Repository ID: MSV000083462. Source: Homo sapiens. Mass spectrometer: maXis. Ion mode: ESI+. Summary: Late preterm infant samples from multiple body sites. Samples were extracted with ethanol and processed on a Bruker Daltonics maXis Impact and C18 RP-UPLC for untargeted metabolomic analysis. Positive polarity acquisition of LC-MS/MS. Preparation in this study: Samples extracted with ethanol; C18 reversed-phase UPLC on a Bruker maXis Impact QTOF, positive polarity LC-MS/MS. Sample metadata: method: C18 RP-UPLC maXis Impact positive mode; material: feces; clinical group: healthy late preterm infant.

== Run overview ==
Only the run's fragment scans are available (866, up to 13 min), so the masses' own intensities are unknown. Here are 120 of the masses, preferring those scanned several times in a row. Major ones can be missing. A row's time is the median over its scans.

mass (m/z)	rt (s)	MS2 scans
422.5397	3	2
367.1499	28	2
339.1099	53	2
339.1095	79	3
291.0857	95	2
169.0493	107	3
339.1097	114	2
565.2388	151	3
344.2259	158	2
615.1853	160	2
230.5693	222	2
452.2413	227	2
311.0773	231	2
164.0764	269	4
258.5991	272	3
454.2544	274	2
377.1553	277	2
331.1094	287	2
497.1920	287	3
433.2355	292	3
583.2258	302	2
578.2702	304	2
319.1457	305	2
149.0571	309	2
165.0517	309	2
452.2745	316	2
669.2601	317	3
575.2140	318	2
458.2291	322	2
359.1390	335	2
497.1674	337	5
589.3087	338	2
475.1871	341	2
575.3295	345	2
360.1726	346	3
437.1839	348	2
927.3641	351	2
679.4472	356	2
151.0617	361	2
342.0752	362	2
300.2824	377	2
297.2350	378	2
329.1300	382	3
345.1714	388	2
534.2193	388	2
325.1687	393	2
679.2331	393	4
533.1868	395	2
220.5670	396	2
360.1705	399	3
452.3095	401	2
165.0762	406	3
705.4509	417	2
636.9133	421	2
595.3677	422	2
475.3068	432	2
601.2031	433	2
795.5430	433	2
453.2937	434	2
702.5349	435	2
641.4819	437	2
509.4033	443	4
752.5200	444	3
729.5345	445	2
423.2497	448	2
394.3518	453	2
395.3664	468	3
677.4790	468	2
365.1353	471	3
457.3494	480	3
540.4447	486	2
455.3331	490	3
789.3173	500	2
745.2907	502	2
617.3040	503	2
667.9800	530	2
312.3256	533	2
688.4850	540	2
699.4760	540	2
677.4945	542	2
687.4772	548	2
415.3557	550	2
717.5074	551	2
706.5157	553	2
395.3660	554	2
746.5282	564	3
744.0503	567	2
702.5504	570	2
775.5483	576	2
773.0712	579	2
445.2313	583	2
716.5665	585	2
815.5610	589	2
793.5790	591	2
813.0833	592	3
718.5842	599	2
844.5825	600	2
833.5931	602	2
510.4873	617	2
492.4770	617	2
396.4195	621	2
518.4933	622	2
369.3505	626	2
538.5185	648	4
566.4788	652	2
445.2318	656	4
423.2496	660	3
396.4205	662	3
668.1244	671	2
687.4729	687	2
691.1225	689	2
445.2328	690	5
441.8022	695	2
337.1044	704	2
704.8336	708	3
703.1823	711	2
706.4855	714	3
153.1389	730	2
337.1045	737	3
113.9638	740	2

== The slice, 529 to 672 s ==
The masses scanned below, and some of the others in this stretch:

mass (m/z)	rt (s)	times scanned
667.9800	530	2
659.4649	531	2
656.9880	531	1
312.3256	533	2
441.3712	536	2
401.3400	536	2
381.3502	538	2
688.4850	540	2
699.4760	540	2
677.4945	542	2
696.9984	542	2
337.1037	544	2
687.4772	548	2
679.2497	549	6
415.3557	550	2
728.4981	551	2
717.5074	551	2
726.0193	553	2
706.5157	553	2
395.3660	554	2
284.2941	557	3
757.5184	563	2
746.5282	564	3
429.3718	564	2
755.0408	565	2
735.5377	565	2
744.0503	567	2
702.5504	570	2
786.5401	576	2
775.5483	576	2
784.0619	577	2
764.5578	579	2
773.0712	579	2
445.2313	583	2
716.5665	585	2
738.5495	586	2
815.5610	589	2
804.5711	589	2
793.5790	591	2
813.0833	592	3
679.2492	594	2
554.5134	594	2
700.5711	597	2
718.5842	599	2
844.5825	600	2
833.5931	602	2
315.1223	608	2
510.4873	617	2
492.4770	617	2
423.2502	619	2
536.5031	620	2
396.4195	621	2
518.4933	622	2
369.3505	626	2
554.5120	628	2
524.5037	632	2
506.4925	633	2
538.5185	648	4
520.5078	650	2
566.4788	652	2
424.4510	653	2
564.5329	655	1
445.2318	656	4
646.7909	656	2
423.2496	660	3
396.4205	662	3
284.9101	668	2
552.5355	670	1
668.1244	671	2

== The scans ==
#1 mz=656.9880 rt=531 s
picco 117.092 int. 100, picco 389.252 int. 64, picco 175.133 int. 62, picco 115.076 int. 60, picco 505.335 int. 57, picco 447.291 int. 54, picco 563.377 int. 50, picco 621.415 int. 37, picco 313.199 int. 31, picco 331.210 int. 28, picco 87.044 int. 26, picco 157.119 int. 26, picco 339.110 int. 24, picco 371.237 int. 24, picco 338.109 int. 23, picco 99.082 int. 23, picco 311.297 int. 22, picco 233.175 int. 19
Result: By mass alone: 99.082 C6H11O+, 87.044 C4H7O2+.

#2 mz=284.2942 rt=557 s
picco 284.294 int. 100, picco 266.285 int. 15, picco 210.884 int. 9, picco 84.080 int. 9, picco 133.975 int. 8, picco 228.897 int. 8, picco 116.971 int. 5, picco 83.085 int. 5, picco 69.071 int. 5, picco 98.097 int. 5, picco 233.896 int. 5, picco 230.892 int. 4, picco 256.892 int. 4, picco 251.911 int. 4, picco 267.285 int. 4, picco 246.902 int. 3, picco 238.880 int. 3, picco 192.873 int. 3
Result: Ion C18H38NO+, likely [M+H]+ of C18H37NO; structure open.

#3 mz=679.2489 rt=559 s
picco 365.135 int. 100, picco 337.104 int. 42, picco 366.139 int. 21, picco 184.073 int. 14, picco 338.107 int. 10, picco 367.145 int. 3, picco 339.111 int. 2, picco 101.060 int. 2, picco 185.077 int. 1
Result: Ranked ion formulas (unconfirmed): C40H39O10+ 0.12.

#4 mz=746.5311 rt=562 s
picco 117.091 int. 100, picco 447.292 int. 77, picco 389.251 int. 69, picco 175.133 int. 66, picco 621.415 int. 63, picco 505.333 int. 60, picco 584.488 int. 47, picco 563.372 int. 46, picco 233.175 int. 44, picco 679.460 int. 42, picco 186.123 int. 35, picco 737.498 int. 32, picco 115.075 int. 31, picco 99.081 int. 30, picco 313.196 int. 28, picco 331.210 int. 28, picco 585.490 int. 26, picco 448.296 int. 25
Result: Ranked ion formulas (unconfirmed): C40H77NO9P+ 0.35.

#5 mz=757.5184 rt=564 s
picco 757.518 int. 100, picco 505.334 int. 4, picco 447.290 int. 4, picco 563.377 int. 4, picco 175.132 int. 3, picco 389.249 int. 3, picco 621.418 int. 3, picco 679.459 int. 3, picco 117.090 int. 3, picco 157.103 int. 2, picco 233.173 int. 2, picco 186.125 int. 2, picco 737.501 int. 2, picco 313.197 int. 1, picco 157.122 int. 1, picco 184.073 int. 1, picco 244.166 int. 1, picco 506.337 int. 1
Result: Ion formula probably C42H75N2NaO6P+. Another ion of the same compound would help confirm this. Confidence 0.85.
Peak formulas, by exact mass:
757.518 C42H75N2NaO6P+ precursor
244.166 C14H23NNaO+
186.125 C11H17NNa+
175.132 C9H19O3+
157.122 C9H17O2+
157.103 C12H13+
117.090 C6H13O2+

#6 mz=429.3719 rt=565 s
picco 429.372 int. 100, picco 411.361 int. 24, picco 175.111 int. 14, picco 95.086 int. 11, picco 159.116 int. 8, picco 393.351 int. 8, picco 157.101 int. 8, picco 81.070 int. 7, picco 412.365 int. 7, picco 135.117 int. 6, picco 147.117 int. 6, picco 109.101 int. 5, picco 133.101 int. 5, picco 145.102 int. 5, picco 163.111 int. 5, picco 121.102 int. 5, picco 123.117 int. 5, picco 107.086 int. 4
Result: [M+H]+ of C29H48O2; a weak lead is CCC(CCC(C)C1CCC2C3C(=O)C=C4CC(O)CCC4(C)C3CCC12C)C(C)C or something close to it. Confidence 0.51.
Structure candidates for C29H48O2 [M+H]+, most likely first:
CCC(CCC(C)C1CCC2C3C(=O)C=C4CC(O)CCC4(C)C3CCC12C)C(C)C: 0.24
6alpha-hydroxystigmast-4-en-3-one, CCC(CCC(C)C1CCC2C3CC(O)C4=CC(=O)CCC4(C)C3CCC12C)C(C)C: 0.10
CCC(CCC(C)C1CCC2C3C(C=O)=C4CC(O)CCC4(C)C3CCC12C)C(C)C: 0.05
none of these: 0.61
Peak formulas, by exact mass:
429.372 C29H49O2+ precursor
411.361 C29H47O+ (H2O lost)
393.351 C29H45+ (2 H2O lost)
175.111 C12H15O+
163.111 C11H15O+
159.116 C12H15+
157.101 C12H13+
147.117 C11H15+
145.102 C11H13+
135.117 C10H15+
133.101 C10H13+
123.117 C9H15+
121.102 C9H13+
109.101 C8H13+
107.086 C8H11+
95.086 C7H11+
81.070 C6H9+

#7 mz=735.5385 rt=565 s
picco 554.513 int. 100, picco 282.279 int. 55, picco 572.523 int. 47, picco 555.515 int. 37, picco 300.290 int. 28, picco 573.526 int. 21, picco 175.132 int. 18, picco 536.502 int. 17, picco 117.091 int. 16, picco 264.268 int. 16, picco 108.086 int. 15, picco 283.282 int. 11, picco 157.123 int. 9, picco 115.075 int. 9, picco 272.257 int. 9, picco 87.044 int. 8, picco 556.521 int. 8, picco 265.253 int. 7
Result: Ion formula probably C42H76N2O6P+. This scan alone may not settle the call. Confidence 0.84.
Peak formulas, by exact mass:
536.502 C34H66NO3+
300.290 C18H38NO2+
282.279 C18H36NO+
272.257 C16H34NO2+
265.253 C18H33O+
264.268 C18H34N+
175.132 C9H19O3+
157.123 C9H17O2+
117.091 C6H13O2+
115.075 C6H11O2+
87.044 C4H7O2+

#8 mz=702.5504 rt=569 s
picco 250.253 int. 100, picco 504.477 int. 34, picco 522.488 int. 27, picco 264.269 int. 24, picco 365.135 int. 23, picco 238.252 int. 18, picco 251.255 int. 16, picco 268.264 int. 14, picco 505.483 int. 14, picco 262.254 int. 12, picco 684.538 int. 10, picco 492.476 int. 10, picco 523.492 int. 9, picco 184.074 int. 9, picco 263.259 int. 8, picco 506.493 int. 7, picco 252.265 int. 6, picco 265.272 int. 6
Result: Ion C39H76NO9+, likely [M+H]+ of C39H75NO9; structure open. Confidence 0.99.
Peak formulas, by exact mass:
684.538 C39H74NO8+ (H2O lost)
522.488 C33H64NO3+
506.493 C33H64NO2+
504.477 C33H62NO2+
492.476 C32H62NO2+
268.264 C17H34NO+
264.269 C18H34N+
262.254 C18H32N+
250.253 C17H32N+
238.252 C16H32N+

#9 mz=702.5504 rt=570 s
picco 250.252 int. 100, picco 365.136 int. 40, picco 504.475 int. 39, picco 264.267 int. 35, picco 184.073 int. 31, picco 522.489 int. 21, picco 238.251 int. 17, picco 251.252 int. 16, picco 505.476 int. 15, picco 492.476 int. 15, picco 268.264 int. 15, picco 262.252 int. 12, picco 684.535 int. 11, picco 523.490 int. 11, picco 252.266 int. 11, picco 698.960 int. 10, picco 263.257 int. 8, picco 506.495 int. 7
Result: Neutral losses: H2O to 684.535, C6H12O6 to 522.489.

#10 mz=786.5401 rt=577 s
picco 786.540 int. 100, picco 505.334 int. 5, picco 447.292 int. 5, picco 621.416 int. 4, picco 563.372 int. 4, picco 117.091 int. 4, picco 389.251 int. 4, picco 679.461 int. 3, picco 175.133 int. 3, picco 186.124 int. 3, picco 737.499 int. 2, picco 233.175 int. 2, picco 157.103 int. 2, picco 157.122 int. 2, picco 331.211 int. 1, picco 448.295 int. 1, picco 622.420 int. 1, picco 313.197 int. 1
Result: Ion formula probably C44H78NNaO7P+. Another ion of the same compound would help confirm this. Confidence 0.79.
Peak formulas, by exact mass:
786.540 C44H78NNaO7P+ precursor
233.175 C12H25O4+
186.124 C11H17NNa+
175.133 C9H19O3+
157.122 C9H17O2+
117.091 C6H13O2+

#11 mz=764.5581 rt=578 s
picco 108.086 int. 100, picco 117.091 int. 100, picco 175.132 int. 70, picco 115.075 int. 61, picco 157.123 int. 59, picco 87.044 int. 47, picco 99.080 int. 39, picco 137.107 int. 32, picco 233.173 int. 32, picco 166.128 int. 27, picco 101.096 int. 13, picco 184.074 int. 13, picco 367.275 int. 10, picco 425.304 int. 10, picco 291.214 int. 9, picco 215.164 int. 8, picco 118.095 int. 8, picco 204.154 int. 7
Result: Ion formula probably C44H79NO7P+. This scan alone may not settle the call. Confidence 0.74.
Peak formulas, by exact mass:
233.173 C12H25O4+
215.164 C12H23O3+
175.132 C9H19O3+
157.123 C9H17O2+
117.091 C6H13O2+
115.075 C6H11O2+
101.096 C6H13O+
99.080 C6H11O+
87.044 C4H7O2+

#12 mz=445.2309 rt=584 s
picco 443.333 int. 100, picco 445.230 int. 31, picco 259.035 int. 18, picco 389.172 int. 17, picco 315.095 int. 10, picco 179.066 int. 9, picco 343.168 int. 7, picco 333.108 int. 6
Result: Ion formula probably C20H39NaO7P+. Much of the strong signal is not assigned to this ion.

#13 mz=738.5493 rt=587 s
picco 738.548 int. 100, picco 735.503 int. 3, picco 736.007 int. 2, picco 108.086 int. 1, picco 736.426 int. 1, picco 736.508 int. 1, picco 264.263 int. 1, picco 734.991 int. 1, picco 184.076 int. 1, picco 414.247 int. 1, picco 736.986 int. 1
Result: The ion is C40H77NNaO9+. Another ion of the same compound would help confirm this.

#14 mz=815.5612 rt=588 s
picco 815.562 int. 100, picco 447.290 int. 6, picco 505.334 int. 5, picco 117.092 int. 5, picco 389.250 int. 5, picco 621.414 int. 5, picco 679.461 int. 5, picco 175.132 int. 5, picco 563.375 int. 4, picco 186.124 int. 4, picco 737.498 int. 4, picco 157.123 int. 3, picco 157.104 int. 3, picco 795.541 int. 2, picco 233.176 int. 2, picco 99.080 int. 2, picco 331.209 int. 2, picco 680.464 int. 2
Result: Ion formula probably C46H81NaO8P+. Another ion of the same compound would help confirm this. Confidence 0.70.
Peak formulas, by exact mass:
815.562 C46H81NaO8P+ precursor
233.176 C12H25O4+
175.132 C9H19O3+
157.123 C9H17O2+
117.092 C6H13O2+
99.080 C6H11O+

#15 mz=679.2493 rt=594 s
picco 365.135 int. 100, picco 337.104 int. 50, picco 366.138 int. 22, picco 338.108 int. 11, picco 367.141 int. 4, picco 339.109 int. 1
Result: Ranked ion formulas (unconfirmed): C40H39O10+ 0.18.

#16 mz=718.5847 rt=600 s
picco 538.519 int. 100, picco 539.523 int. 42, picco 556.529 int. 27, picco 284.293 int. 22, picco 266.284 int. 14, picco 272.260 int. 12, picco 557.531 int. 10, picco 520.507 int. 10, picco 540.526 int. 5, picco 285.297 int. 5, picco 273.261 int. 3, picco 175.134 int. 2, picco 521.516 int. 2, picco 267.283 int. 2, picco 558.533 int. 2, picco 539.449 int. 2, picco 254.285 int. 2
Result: Tentatively the lipid HexCer 34:0;O3 (C40H79NO9, [M+H]+). Confidence 0.57.
Peak formulas, by exact mass:
556.529 C34H70NO4+
538.519 C34H68NO3+
520.507 C34H66NO2+
284.293 C18H38NO+
272.260 C16H34NO2+
266.284 C18H36N+

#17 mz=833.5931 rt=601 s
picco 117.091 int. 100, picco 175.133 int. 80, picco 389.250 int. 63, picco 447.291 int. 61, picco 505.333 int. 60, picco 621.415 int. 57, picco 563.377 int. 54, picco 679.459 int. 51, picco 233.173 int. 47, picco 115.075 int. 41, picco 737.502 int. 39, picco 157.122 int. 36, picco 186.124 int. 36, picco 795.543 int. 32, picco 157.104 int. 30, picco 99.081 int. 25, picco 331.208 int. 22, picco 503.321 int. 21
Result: No annotation.

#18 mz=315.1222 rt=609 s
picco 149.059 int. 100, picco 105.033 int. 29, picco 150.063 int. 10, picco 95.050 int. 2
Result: Likely Diethylene glycol dibenzoate, O=C(OCCOCCOC(=O)c1ccccc1)c1ccccc1 or a close isomer (C18H18O5, [M+H]+). Confidence 0.89.
Structure candidates for C18H18O5 [M+H]+, most likely first:
Diethylene glycol dibenzoate, O=C(OCCOCCOC(=O)c1ccccc1)c1ccccc1: 0.42
none of these: 0.58
Peak formulas, by exact mass:
149.059 C9H9O2+
105.033 C7H5O+

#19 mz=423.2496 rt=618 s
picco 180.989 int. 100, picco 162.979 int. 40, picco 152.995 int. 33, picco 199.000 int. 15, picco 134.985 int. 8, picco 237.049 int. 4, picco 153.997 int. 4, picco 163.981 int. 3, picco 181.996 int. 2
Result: Ion C20H40O7P+, likely [M+H]+ of C20H39O7P; structure open. This scan alone may not settle the call. Confidence 0.85.
Structure candidates for C20H39O7P [M+H]+, most likely first:
dibutyl 2-dibutoxyphosphorylbutanedioate, CCCCOC(=O)CC(C(=O)OCCCC)P(=O)(OCCCC)OCCCC: 0.30
(1,4-dioctoxy-1,4-dioxobutan-2-yl)phosphonic acid, CCCCCCCCOC(=O)CC(C(=O)OCCCCCCCC)P(=O)(O)O: 0.11
none of these: 0.59
Peak formulas, by exact mass:
237.049 C8H14O6P+
199.000 C4H8O7P+
180.989 C4H6O6P+
162.979 C4H4O5P+
152.995 C3H6O5P+
134.985 C3H4O4P+

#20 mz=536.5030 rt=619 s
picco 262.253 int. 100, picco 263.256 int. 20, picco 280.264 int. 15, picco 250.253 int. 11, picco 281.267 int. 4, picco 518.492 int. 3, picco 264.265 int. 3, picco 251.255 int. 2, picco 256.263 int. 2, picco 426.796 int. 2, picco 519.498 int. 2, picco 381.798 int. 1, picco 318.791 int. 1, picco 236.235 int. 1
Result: Tentatively the lipid Cer 34:2;O2 (C34H65NO3, [M+H]+). Confidence 0.54.
Peak formulas, by exact mass:
280.264 C18H34NO+
262.253 C18H32N+
250.253 C17H32N+

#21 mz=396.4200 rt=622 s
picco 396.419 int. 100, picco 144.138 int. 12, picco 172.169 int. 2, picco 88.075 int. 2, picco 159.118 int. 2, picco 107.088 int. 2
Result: [M+H]+ of C26H53NO; a weak lead is N-octadecyloctanamide, CCCCCCCCCCCCCCCCCCNC(=O)CCCCCCC or something close to it. Confidence 0.58.
Peak formulas, by exact mass:
396.419 C26H54NO+ precursor
172.169 C10H22NO+
144.138 C8H18NO+
88.075 C4H10NO+

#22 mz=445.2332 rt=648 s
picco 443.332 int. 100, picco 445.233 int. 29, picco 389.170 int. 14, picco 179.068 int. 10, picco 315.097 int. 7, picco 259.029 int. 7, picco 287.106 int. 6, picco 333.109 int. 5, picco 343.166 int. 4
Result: Ion formula probably C20H39NaO7P+. Much of the strong signal is not assigned to this ion.

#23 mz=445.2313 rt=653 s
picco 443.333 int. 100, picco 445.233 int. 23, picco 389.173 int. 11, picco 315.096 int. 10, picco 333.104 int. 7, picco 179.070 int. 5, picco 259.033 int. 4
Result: Ion formula probably C20H39NaO7P+. Much of the strong signal is not assigned to this ion.

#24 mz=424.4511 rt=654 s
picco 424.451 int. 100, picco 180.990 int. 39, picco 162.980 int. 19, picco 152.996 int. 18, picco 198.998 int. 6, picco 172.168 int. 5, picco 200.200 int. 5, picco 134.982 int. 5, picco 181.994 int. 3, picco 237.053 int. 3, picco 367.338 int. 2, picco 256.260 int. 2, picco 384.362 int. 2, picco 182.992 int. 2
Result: Ion formula probably C28H58NO+. This scan alone may not settle the call.

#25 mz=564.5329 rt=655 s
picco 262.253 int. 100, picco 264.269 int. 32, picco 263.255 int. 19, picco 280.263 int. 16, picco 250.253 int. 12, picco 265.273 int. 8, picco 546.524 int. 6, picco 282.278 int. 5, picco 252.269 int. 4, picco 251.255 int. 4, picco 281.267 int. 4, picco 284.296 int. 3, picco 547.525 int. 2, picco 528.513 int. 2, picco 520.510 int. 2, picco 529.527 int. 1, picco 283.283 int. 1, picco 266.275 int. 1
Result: ceramide; Cer 36:2;O2; C36H69NO3; [M+H]+.
Peak formulas, by exact mass:
546.524 C36H68NO2+ (H2O lost)
282.278 C18H36NO+
280.263 C18H34NO+
264.269 C18H34N+
262.253 C18H32N+
252.269 C17H34N+
250.253 C17H32N+

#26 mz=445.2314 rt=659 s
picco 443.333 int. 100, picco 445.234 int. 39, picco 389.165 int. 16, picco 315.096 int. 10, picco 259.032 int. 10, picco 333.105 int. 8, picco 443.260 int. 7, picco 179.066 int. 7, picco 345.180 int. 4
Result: Ion formula probably C20H39NaO7P+. Much of the strong signal is not assigned to this ion.

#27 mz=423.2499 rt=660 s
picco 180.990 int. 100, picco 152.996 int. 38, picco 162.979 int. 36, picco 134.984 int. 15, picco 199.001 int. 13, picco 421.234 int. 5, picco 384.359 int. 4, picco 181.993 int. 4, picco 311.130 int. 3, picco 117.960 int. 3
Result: Tentatively dibutyl 2-dibutoxyphosphorylbutanedioate, CCCCOC(=O)CC(C(=O)OCCCC)P(=O)(OCCCC)OCCCC (C20H39O7P, [M+H]+). This scan alone may not settle the call. Confidence 0.58.
Structure candidates for C20H39O7P [M+H]+, most likely first:
dibutyl 2-dibutoxyphosphorylbutanedioate, CCCCOC(=O)CC(C(=O)OCCCC)P(=O)(OCCCC)OCCCC: 0.58
none of these: 0.42
Peak formulas, by exact mass:
180.990 C4H6O6P+
162.979 C4H4O5P+
152.996 C3H6O5P+
134.984 C3H4O4P+

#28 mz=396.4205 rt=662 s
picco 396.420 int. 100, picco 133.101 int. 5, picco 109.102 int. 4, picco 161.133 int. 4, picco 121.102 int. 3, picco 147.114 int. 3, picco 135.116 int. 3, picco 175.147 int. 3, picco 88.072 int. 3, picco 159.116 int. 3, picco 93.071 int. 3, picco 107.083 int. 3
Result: Ion formula probably C26H54NO+.

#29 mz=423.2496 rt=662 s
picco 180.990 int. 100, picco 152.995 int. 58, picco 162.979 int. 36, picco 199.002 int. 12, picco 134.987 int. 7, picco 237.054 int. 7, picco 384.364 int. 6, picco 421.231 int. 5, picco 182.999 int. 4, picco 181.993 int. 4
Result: Tentatively dibutyl 2-dibutoxyphosphorylbutanedioate, CCCCOC(=O)CC(C(=O)OCCCC)P(=O)(OCCCC)OCCCC (C20H39O7P, [M+H]+). This scan alone may not settle the call. Confidence 0.58.
Structure candidates for C20H39O7P [M+H]+, most likely first:
dibutyl 2-dibutoxyphosphorylbutanedioate, CCCCOC(=O)CC(C(=O)OCCCC)P(=O)(OCCCC)OCCCC: 0.58
none of these: 0.42
Peak formulas, by exact mass:
237.054 C8H14O6P+
180.990 C4H6O6P+
162.979 C4H4O5P+
152.995 C3H6O5P+

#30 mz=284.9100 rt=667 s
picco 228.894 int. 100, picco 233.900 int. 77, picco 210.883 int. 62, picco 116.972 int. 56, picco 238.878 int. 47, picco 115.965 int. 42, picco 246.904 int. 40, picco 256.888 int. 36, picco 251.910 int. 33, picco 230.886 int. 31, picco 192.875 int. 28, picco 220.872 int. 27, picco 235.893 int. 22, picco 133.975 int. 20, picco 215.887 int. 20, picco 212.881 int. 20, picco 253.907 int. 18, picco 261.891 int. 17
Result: Reads as inorganic or metal-containing ion. Confidence 0.80.

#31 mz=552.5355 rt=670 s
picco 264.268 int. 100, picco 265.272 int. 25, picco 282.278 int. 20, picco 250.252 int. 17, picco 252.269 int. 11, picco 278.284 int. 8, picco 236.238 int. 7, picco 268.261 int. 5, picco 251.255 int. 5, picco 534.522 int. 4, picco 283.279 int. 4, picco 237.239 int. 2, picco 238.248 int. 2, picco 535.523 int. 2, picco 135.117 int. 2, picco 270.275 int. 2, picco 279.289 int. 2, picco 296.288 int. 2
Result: The fragments point to ceramide: Cer 18:1;O2/17:0, C35H69NO3, [M+H]+.
Peak formulas, by exact mass:
534.522 C35H68NO2+ (H2O lost)
282.278 C18H36NO+
278.284 C19H36N+
268.261 C17H34NO+
264.268 C18H34N+
252.269 C17H34N+
250.252 C17H32N+
236.238 C16H30N+

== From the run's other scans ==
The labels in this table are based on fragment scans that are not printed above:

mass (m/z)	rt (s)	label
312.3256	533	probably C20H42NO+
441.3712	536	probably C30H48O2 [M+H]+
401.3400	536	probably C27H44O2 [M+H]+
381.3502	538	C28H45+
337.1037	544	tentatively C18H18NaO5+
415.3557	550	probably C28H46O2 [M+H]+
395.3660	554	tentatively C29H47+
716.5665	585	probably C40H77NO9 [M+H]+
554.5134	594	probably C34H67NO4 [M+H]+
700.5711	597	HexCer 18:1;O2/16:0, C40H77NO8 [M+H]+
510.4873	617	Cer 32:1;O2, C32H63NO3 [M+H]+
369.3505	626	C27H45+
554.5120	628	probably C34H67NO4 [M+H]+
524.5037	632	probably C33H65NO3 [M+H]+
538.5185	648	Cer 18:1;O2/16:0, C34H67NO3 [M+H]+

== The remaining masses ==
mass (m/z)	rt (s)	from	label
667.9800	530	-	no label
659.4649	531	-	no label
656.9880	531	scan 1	no label
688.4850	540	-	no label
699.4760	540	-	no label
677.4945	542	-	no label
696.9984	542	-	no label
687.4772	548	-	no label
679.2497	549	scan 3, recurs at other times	no label (perhaps background, or a peak's tail)
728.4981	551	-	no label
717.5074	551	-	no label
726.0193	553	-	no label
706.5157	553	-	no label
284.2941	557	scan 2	probably C18H37NO [M+H]+
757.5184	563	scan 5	tentatively C42H75N2NaO6P+
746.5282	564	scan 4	no label
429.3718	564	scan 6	tentatively CCC(CCC(C)C1CCC2C3C(=O)C=C4CC(O)CCC4(C)C3CCC12C)C(C)C or an isomer, C29H48O2 [M+H]+
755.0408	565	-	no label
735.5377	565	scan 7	tentatively C42H76N2O6P+
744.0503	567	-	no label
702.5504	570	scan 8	probably C39H75NO9 [M+H]+
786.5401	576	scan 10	tentatively C44H78NNaO7P+
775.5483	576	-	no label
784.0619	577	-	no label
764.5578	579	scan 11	tentatively C44H79NO7P+
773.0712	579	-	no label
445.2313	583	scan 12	tentatively C20H39NaO7P+ (the spectrum may be mixed)
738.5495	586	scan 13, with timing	probably [M+Na]+ of the molecule that gives 716.5665 (C40H77NO9)
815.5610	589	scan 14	tentatively C46H81NaO8P+
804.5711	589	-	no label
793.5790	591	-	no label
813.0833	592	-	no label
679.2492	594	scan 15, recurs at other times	no label (perhaps background, or a peak's tail)
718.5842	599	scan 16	tentatively HexCer 34:0;O3, C40H79NO9 [M+H]+
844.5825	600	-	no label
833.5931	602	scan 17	no label
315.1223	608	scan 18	likely Diethylene glycol dibenzoate or an isomer, C18H18O5 [M+H]+, usually a lab contaminant
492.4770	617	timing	probably [M+H-H2O]+ of the molecule that gives 510.4873 (Cer 32:1;O2)
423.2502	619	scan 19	probably C20H39O7P [M+H]+
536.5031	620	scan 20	tentatively Cer 34:2;O2, C34H65NO3 [M+H]+
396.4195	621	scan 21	tentatively N-octadecyloctanamide or an isomer, C26H53NO [M+H]+
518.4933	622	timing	probably [M+H-H2O]+ of the molecule that gives 536.5031 (tentatively Cer 34:2;O2)
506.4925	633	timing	probably [M+H-H2O]+ of the molecule that gives 524.5037 (C33H65NO3)
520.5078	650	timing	probably [M+H-H2O]+ of the molecule that gives 538.5185 (Cer 18:1;O2/16:0)
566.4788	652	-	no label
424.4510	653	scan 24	tentatively C28H58NO+
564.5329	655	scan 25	Cer 36:2;O2, C36H69NO3 [M+H]+
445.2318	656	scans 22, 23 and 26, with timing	probably [M+Na]+ of the molecule that gives 423.2496 (tentatively dibutyl 2-dibutoxyphosphorylbutanedioate), usually a lab contaminant
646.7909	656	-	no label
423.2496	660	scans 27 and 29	tentatively dibutyl 2-dibutoxyphosphorylbutanedioate, C20H39O7P [M+H]+, usually a lab contaminant
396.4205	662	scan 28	tentatively C26H54NO+
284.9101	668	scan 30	probably an inorganic or metal-containing ion
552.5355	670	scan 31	Cer 18:1;O2/17:0, C35H69NO3 [M+H]+
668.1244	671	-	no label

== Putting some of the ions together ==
- At 585 s, 2 masses probably come from one molecule, C40H77NO9: 716.5665 [M+H]+ and 738.5495 [M+Na]+.
- At 617 s, 2 masses probably come from one molecule, Cer 32:1;O2 (C32H63NO3): 510.4873 [M+H]+ and 492.4770 [M+H-H2O]+.
- At 620 s, 2 masses probably come from one molecule, tentatively Cer 34:2;O2 (C34H65NO3): 536.5031 [M+H]+ and 518.4933 [M+H-H2O]+.
- At 632 s, 2 masses probably come from one molecule, C33H65NO3: 524.5037 [M+H]+ and 506.4925 [M+H-H2O]+.
- At 648 s, 2 masses probably come from one molecule, Cer 18:1;O2/16:0 (C34H67NO3): 538.5185 [M+H]+ and 520.5078 [M+H-H2O]+.
- At 660 s, 2 masses probably come from one molecule, tentatively dibutyl 2-dibutoxyphosphorylbutanedioate (C20H39O7P), usually a lab contaminant: 423.2496 [M+H]+ and 445.2318 [M+Na]+.